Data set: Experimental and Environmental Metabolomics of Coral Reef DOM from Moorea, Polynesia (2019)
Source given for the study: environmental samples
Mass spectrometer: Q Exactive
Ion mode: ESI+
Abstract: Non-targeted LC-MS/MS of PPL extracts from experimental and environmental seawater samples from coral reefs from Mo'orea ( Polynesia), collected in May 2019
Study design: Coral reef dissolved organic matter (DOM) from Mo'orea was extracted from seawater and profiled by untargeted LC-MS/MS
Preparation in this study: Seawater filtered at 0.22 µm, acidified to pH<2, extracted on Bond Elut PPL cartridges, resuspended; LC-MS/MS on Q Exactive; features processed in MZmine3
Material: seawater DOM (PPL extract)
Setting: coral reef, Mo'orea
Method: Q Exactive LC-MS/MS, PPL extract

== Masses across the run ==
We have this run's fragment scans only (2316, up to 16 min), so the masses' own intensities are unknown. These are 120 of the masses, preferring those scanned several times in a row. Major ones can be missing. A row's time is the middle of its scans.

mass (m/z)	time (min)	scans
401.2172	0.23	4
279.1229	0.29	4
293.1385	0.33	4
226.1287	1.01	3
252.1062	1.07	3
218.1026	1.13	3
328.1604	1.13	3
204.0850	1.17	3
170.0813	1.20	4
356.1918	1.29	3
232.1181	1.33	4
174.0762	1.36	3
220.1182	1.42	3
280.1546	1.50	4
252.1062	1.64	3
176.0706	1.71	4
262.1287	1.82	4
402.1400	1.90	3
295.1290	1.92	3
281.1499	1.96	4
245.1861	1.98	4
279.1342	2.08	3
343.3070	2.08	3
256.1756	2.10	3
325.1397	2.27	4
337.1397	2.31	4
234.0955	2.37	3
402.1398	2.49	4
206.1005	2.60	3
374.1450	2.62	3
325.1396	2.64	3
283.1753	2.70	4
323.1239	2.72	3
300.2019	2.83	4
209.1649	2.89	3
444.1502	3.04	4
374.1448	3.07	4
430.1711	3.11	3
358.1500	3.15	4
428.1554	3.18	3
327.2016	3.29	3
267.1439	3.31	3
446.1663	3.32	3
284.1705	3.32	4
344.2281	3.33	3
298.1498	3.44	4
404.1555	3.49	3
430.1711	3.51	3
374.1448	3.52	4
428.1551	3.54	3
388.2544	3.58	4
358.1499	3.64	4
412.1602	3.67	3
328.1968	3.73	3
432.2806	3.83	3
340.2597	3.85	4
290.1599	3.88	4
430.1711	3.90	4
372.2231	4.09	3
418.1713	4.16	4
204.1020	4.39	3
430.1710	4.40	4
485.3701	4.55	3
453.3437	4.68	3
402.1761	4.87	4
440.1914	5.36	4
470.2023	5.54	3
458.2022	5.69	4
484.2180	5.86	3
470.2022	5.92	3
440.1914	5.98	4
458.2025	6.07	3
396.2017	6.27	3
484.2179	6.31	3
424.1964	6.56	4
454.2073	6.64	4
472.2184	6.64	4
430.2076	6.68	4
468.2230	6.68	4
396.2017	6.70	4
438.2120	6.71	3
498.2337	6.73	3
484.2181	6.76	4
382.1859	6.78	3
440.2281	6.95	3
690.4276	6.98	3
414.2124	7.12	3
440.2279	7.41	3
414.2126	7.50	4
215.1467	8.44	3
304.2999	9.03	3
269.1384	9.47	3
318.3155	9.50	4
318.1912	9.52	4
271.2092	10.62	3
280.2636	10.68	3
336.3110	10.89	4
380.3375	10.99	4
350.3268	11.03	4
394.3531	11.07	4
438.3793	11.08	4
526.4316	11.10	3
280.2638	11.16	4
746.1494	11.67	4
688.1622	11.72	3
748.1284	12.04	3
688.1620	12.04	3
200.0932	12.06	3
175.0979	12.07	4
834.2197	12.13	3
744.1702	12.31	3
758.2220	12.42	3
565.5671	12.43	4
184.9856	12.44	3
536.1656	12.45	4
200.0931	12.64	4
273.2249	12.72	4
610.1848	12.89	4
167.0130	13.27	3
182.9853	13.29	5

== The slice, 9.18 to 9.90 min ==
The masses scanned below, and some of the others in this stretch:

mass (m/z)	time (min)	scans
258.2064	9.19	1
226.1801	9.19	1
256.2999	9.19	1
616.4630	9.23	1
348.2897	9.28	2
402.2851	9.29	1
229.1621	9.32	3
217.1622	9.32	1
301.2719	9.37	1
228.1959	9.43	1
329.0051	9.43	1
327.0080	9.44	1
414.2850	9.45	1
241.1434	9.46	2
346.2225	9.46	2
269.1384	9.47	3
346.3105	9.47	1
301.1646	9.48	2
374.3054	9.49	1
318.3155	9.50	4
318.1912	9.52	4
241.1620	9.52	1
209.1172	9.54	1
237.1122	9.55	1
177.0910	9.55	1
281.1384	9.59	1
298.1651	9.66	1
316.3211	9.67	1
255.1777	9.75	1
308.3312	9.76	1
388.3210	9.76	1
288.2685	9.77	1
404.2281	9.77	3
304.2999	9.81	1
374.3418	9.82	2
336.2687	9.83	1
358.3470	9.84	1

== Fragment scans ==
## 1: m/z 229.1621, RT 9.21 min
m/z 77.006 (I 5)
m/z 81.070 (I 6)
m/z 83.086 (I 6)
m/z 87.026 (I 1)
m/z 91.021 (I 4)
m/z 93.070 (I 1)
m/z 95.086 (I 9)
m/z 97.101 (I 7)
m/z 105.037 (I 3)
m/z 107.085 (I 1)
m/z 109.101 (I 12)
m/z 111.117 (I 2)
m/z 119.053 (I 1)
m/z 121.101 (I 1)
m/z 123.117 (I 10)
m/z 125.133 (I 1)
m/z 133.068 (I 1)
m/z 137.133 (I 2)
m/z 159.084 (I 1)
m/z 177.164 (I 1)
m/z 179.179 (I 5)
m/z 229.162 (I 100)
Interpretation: Likely formula C13H24OS ([M+H]+, ion C13H25OS+).
Peaks:
m/z 229.162 C13H25OS+ (precursor)
m/z 179.179 C13H23+ (loss of H2OS)
m/z 177.164 C13H21+
m/z 159.084 C8H15OS+ (loss of C5H10)
m/z 137.133 C10H17+ (loss of C3H8OS)
m/z 133.068 C6H13OS+ (loss of C7H12)
m/z 125.133 C9H17+
m/z 123.117 C9H15+
m/z 121.101 C9H13+
m/z 119.053 C5H11OS+
m/z 111.117 C8H15+
m/z 109.101 C8H13+
m/z 107.085 C8H11+
m/z 105.037 C4H9OS+
m/z 97.101 C7H13+
m/z 95.086 C7H11+
m/z 93.070 C7H9+
m/z 91.021 C3H7OS+
m/z 87.026 C4H7S+
m/z 83.086 C6H11+
m/z 81.070 C6H9+
m/z 77.006 C2H5OS+

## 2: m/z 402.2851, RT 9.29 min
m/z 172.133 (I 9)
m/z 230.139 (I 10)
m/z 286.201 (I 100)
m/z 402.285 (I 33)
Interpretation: Ion formula probably C21H40NO6+.
Peaks:
m/z 402.285 C21H40NO6+ (precursor)
m/z 286.201 C15H28NO4+
m/z 230.139 C11H20NO4+
m/z 172.133 C9H18NO2+

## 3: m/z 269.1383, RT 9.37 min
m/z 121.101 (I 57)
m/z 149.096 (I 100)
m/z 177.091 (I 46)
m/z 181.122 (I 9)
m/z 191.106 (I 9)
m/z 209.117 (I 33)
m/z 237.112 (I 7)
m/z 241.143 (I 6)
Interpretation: Composition C14H21O5+; not identified further.
Peaks:
m/z 241.143 C13H21O4+ (loss of CO)
m/z 237.112 C13H17O4+ (loss of CH4O)
m/z 209.117 C12H17O3+ (loss of C2H4O2)
m/z 191.106 C12H15O2+ (loss of C2H6O3)
m/z 181.122 C11H17O2+ (loss of C3H4O3)
m/z 177.091 C11H13O2+ (loss of C3H8O3)
m/z 149.096 C10H13O+
m/z 121.101 C9H13+

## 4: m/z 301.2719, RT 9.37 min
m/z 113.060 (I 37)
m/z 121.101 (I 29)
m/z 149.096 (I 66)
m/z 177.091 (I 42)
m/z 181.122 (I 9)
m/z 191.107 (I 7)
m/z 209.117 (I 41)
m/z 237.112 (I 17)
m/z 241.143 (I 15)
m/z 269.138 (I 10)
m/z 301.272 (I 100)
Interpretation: Formula: undetermined. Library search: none.

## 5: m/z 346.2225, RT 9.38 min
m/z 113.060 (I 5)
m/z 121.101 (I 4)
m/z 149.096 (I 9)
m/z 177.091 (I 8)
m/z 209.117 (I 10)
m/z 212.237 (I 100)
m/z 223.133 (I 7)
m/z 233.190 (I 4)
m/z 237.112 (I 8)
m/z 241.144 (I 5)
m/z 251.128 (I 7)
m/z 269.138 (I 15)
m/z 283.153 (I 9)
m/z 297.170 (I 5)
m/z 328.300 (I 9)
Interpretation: Ion formula probably C17H32NO6+.
Chance of each structure for C17H28O6 [M+NH4]+:
CCOC1OC2OC3(C)CCC4C(C)CCC(C1(C)O)C24OO3: 0.10
other: 0.90
Peaks:
m/z 297.170 C16H25O5+
m/z 283.153 C15H23O5+
m/z 269.138 C14H21O5+
m/z 251.128 C14H19O4+
m/z 241.144 C13H21O4+
m/z 233.190 C16H25O+
m/z 212.237 C14H30N+
m/z 177.091 C11H13O2+
m/z 149.096 C10H13O+
m/z 121.101 C9H13+
m/z 113.060 C6H9O2+

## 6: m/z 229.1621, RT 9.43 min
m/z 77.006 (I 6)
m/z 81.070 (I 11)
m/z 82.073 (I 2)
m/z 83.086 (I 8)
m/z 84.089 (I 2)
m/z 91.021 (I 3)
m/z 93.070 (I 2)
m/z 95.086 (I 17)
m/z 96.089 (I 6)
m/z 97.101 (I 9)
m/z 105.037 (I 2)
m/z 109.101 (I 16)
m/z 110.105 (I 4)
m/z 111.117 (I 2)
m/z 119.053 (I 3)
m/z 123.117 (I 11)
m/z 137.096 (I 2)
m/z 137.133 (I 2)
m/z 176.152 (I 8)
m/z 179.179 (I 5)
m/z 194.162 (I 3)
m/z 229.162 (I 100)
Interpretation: Likely formula C13H24OS ([M+H]+, ion C13H25OS+).
Peaks:
m/z 229.162 C13H25OS+ (precursor)
m/z 179.179 C13H23+ (loss of H2OS)
m/z 137.133 C10H17+ (loss of C3H8OS)
m/z 137.096 C9H13O+
m/z 123.117 C9H15+
m/z 119.053 C5H11OS+
m/z 111.117 C8H15+
m/z 109.101 C8H13+
m/z 105.037 C4H9OS+
m/z 97.101 C7H13+
m/z 95.086 C7H11+
m/z 93.070 C7H9+
m/z 91.021 C3H7OS+
m/z 83.086 C6H11+
m/z 81.070 C6H9+
m/z 77.006 C2H5OS+

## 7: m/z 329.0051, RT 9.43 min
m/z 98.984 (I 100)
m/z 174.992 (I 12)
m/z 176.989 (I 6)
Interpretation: Ion formula probably C9H19Cl3O4P+. What was isolated is the M+2 isotope of that ion.

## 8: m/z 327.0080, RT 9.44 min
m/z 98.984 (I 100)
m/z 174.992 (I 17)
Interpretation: Ion formula probably C9H19Cl3O4P+.
Chance of each structure for C9H18Cl3O4P [M+H]+:
Tris(2-chloropropyl) phosphate, CC(Cl)COP(=O)(OCC(C)Cl)OCC(C)Cl: 0.39
Tris(1-chloro-2-propyl)phosphate, CC(CCl)OP(=O)(OC(C)CCl)OC(C)CCl: 0.17
bis(1-chloropropan-2-yl) 2-chloropropyl phosphate, CC(Cl)COP(=O)(OC(C)CCl)OC(C)CCl: 0.06
1-chloropropan-2-yl bis(2-chloropropyl) phosphate, CC(Cl)COP(=O)(OCC(C)Cl)OC(C)CCl: 0.04
Tris(3-chloropropyl) phosphate, O=P(OCCCCl)(OCCCCl)OCCCCl: 0.04
other: 0.30

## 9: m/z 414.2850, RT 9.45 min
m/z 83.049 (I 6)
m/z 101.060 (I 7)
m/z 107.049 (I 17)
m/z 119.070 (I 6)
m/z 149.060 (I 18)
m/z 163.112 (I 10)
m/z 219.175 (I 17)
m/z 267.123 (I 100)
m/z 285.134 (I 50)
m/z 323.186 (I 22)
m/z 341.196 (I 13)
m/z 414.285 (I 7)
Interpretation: Composition C22H40NO6+; not identified further.
Peaks:
m/z 414.285 C22H40NO6+ (precursor)
m/z 341.196 C18H29O6+ (loss of C4H11N)
m/z 285.134 C14H21O6+
m/z 219.175 C15H23O+
m/z 163.112 C11H15O+
m/z 149.060 C9H9O2+
m/z 119.070 C5H11O3+
m/z 107.049 C7H7O+
m/z 101.060 C5H9O2+
m/z 83.049 C5H7O+

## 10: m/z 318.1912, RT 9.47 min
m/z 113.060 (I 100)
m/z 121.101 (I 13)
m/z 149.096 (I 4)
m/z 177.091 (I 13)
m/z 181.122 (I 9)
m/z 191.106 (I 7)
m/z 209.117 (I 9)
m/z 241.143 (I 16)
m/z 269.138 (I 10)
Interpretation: Likely formula C15H24O6 ([M+NH4]+, ion C15H28NO6+).
Chance of each structure for C15H24O6 [M+NH4]+:
2-[2-(2-prop-2-enoyloxypropoxy)propoxy]propyl prop-2-enoate, C=CC(=O)OCC(C)OCC(C)OCC(C)OC(=O)C=C: 0.07
C=C(C)C(=O)OCCOCCCOCCOC(=O)C(=C)C: 0.04
other: 0.89
Peaks:
m/z 269.138 C14H21O5+
m/z 241.143 C13H21O4+ (loss of C2H7NO2)
m/z 209.117 C12H17O3+
m/z 191.106 C12H15O2+
m/z 181.122 C11H17O2+
m/z 149.096 C10H13O+
m/z 121.101 C9H13+
m/z 113.060 C6H9O2+

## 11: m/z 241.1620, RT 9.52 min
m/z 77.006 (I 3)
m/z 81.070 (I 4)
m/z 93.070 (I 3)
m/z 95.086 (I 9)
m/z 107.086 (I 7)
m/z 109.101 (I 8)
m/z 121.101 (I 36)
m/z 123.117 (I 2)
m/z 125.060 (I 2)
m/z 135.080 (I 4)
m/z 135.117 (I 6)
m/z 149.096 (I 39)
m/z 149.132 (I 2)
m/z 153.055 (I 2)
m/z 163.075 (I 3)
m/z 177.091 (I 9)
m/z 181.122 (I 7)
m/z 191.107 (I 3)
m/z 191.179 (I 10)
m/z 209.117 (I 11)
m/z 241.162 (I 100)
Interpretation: Likely formula C14H24OS ([M+H]+, ion C14H25OS+). This scan alone may not settle the call.
Peaks:
m/z 241.162 C14H25OS+ (precursor)
m/z 191.179 C14H23+ (loss of H2OS)
m/z 149.132 C11H17+ (loss of C3H8OS)
m/z 149.096 C10H13O+
m/z 135.117 C10H15+
m/z 135.080 C9H11O+
m/z 123.117 C9H15+
m/z 121.101 C9H13+
m/z 109.101 C8H13+
m/z 107.086 C8H11+
m/z 95.086 C7H11+
m/z 93.070 C7H9+
m/z 81.070 C6H9+
m/z 77.006 C2H5OS+

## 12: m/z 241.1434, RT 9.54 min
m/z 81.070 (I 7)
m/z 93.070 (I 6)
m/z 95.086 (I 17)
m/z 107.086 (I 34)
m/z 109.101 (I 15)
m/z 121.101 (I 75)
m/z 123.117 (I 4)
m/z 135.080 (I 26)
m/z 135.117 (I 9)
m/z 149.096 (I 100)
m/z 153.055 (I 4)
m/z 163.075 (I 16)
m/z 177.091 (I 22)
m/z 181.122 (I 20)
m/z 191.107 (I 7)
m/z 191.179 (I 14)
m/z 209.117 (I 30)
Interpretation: Likely formula C13H20O4 ([M+H]+, ion C13H21O4+).
Peaks:
m/z 209.117 C12H17O3+ (loss of CH4O)
m/z 191.107 C12H15O2+
m/z 181.122 C11H17O2+ (loss of C2H4O2)
m/z 177.091 C11H13O2+
m/z 163.075 C10H11O2+
m/z 153.055 C8H9O3+ (loss of C5H12O)
m/z 149.096 C10H13O+ (loss of C3H8O3)
m/z 135.117 C10H15+
m/z 135.080 C9H11O+
m/z 123.117 C9H15+
m/z 121.101 C9H13+
m/z 109.101 C8H13+
m/z 107.086 C8H11+
m/z 95.086 C7H11+
m/z 93.070 C7H9+
m/z 81.070 C6H9+

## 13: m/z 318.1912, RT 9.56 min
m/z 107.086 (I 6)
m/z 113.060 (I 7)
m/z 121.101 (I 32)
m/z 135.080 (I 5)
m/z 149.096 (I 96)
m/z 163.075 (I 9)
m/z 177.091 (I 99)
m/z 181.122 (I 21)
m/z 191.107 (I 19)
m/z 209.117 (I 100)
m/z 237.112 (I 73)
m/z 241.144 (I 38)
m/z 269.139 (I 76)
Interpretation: Likely formula C15H24O6 ([M+NH4]+, ion C15H28NO6+).
Peaks:
m/z 269.139 C14H21O5+
m/z 241.144 C13H21O4+ (loss of C2H7NO2)
m/z 237.112 C13H17O4+
m/z 209.117 C12H17O3+
m/z 191.107 C12H15O2+
m/z 181.122 C11H17O2+
m/z 163.075 C10H11O2+
m/z 149.096 C10H13O+
m/z 135.080 C9H11O+
m/z 121.101 C9H13+
m/z 113.060 C6H9O2+
m/z 107.086 C8H11+

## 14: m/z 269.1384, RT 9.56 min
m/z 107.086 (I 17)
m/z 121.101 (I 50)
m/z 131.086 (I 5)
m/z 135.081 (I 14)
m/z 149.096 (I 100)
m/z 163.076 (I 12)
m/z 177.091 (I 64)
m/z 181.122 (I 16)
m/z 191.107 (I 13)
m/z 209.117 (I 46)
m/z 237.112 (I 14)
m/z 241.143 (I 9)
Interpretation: Composition C14H21O5+; not identified further.
Peaks:
m/z 241.143 C13H21O4+ (loss of CO)
m/z 237.112 C13H17O4+ (loss of CH4O)
m/z 209.117 C12H17O3+ (loss of C2H4O2)
m/z 191.107 C12H15O2+ (loss of C2H6O3)
m/z 181.122 C11H17O2+ (loss of C3H4O3)
m/z 177.091 C11H13O2+ (loss of C3H8O3)
m/z 163.076 C10H11O2+
m/z 149.096 C10H13O+
m/z 135.081 C9H11O+
m/z 131.086 C10H11+
m/z 121.101 C9H13+
m/z 107.086 C8H11+

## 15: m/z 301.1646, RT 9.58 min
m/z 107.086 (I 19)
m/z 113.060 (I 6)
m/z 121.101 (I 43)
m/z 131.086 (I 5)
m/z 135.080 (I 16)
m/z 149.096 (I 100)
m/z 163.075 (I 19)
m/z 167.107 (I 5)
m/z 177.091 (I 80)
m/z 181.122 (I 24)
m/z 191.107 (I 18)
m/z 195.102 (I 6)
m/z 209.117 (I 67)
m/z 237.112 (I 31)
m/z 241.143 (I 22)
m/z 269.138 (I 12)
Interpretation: Appears at about the same time as scan 10, and together they fit one molecule, C15H24O6, as [M+NH4]+ there and [M+H]+ here. So this ion is probably C15H25O6+.
Peaks:
m/z 269.138 C14H21O5+ (loss of CH4O)
m/z 241.143 C13H21O4+ (loss of C2H4O2)
m/z 237.112 C13H17O4+
m/z 209.117 C12H17O3+ (loss of C3H8O3)
m/z 195.102 C11H15O3+
m/z 191.107 C12H15O2+
m/z 181.122 C11H17O2+
m/z 167.107 C10H15O2+
m/z 163.075 C10H11O2+
m/z 149.096 C10H13O+
m/z 135.080 C9H11O+
m/z 131.086 C10H11+
m/z 121.101 C9H13+
m/z 113.060 C6H9O2+
m/z 107.086 C8H11+

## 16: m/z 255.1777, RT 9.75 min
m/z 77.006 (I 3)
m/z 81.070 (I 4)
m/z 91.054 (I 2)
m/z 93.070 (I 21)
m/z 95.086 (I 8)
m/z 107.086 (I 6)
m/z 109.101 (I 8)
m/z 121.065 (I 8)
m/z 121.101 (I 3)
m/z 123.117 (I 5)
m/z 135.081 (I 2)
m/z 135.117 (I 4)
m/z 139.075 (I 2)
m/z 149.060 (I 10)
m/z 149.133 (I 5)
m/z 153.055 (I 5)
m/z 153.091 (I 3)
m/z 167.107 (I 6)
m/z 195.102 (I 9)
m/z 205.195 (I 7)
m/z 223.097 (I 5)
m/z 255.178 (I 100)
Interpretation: Ion formula probably C15H27OS+. This scan alone may not settle the call.
Peaks:
m/z 255.178 C15H27OS+ (precursor)
m/z 205.195 C15H25+ (loss of H2OS)
m/z 149.133 C11H17+
m/z 135.117 C10H15+
m/z 135.081 C9H11O+
m/z 123.117 C9H15+
m/z 121.101 C9H13+
m/z 121.065 C8H9O+
m/z 109.101 C8H13+
m/z 107.086 C8H11+
m/z 95.086 C7H11+
m/z 93.070 C7H9+
m/z 91.054 C7H7+
m/z 81.070 C6H9+
m/z 77.006 C2H5OS+

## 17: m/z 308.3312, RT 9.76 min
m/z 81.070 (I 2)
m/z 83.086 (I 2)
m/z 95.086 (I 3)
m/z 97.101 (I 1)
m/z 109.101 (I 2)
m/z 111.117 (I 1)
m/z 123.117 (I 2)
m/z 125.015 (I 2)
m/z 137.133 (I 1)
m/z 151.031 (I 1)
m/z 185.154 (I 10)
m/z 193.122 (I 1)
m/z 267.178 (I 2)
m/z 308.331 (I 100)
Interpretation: Composition C21H42N+; not identified further.

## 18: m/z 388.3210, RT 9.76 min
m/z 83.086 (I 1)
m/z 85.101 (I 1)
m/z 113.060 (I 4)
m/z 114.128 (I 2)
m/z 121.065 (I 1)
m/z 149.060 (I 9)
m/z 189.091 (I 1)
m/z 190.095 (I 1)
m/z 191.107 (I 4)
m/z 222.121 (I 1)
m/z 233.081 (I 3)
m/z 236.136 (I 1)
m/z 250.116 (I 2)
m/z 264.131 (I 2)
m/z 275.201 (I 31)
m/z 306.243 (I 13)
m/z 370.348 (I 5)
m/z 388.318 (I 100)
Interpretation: Tentative formulas, best first: C25H42NO2+ 0.58. The first would be C25H41NO2 as [M+H]+. If C25H42NO2+: fragments: 306.243 C19H32NO2+, 275.201 C18H27O2+, 191.107 C12H15O2+, 189.091 C12H13O2+, 149.060 C9H9O2+, 121.065 C8H9O+, 114.128 C7H16N+, 113.060 C6H9O2+, 85.101 C6H13+, 83.086 C6H11+. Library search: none.

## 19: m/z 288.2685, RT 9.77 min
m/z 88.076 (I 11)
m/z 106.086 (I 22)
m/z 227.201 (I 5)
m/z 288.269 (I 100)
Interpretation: Low-mass fragments fit 88.076 C4H10NO+. Formula: undetermined. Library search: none.

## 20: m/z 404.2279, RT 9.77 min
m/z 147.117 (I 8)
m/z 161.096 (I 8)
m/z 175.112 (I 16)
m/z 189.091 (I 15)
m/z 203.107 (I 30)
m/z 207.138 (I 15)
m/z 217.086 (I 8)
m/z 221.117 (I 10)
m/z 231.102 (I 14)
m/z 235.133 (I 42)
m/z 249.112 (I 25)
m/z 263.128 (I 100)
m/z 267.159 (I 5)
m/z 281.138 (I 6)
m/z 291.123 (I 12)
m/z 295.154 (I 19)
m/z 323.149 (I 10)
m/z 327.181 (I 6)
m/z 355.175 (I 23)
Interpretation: Likely formula C19H30O8 ([M+NH4]+, ion C19H34NO8+). Much of the strong signal is not assigned to this ion.

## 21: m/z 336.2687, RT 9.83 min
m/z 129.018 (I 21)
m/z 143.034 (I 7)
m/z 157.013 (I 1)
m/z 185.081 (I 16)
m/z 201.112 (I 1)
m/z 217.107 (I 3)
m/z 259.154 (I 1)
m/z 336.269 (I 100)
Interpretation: Formula: undetermined. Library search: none.

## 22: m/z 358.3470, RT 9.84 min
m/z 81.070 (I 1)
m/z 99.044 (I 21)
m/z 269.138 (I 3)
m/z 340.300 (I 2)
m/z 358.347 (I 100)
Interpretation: Composition C25H44N+; not identified further. This ion alone may not settle the call.

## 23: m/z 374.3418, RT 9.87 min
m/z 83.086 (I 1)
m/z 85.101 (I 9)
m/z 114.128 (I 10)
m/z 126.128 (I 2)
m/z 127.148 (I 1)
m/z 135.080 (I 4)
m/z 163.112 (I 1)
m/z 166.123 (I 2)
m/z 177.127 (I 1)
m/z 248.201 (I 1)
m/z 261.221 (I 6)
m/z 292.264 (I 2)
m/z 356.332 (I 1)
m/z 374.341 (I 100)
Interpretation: Likely formula C25H43NO ([M+H]+, ion C25H44NO+).
Peaks:
m/z 374.341 C25H44NO+ (precursor)
m/z 356.332 C25H42N+ (loss of H2O)
m/z 292.264 C19H34NO+ (loss of C6H10)
m/z 261.221 C18H29O+
m/z 248.201 C16H26NO+
m/z 177.127 C12H17O+
m/z 166.123 C10H16NO+
m/z 163.112 C11H15O+
m/z 135.080 C9H11O+
m/z 127.148 C9H19+
m/z 126.128 C8H16N+
m/z 114.128 C7H16N+
m/z 85.101 C6H13+
m/z 83.086 C6H11+

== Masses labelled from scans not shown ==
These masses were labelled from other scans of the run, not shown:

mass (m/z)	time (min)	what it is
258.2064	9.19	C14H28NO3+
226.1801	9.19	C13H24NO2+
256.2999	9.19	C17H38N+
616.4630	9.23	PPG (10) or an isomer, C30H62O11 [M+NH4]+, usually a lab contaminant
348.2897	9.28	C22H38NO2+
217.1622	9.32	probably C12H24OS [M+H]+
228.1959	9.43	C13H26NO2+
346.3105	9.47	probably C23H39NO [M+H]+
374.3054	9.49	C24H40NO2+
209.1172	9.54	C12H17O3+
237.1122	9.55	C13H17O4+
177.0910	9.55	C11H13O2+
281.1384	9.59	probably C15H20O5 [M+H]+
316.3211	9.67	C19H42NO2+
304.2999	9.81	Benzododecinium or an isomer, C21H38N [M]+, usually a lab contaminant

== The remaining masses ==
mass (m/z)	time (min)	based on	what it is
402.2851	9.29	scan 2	tentatively C21H40NO6+
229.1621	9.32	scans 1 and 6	probably C13H24OS [M+H]+
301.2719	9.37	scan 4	not assigned
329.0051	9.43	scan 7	perhaps an isotope peak of C9H19Cl3O4P+
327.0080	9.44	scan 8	tentatively C9H19Cl3O4P+
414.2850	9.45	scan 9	C22H40NO6+
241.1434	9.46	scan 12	probably C13H20O4 [M+H]+
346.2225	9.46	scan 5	tentatively C17H32NO6+
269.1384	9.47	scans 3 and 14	C14H21O5+
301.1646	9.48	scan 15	probably C15H24O6 [M+H]+
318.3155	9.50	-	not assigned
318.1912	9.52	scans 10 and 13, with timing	probably [M+NH4]+ of the molecule that gives 301.1646 (C15H24O6)
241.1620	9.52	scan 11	probably C14H24OS [M+H]+
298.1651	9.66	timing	probably [M+NH4]+ of the molecule that gives 281.1384 (C15H20O5)
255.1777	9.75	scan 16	tentatively C15H27OS+
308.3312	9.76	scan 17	probably C21H42N+
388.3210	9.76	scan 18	not assigned
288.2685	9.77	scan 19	not assigned
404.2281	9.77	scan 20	probably C19H30O8 [M+NH4]+ (the spectrum may be mixed)
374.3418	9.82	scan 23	probably C25H43NO [M+H]+
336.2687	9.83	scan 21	not assigned
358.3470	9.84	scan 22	probably C25H44N+

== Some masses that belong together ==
- At 9.48 min, 2 masses probably come from one molecule, C15H24O6: 301.1646 [M+H]+ and 318.1912 [M+NH4]+.
- At 9.59 min, 2 masses probably come from one molecule, C15H20O5: 281.1384 [M+H]+ and 298.1651 [M+NH4]+.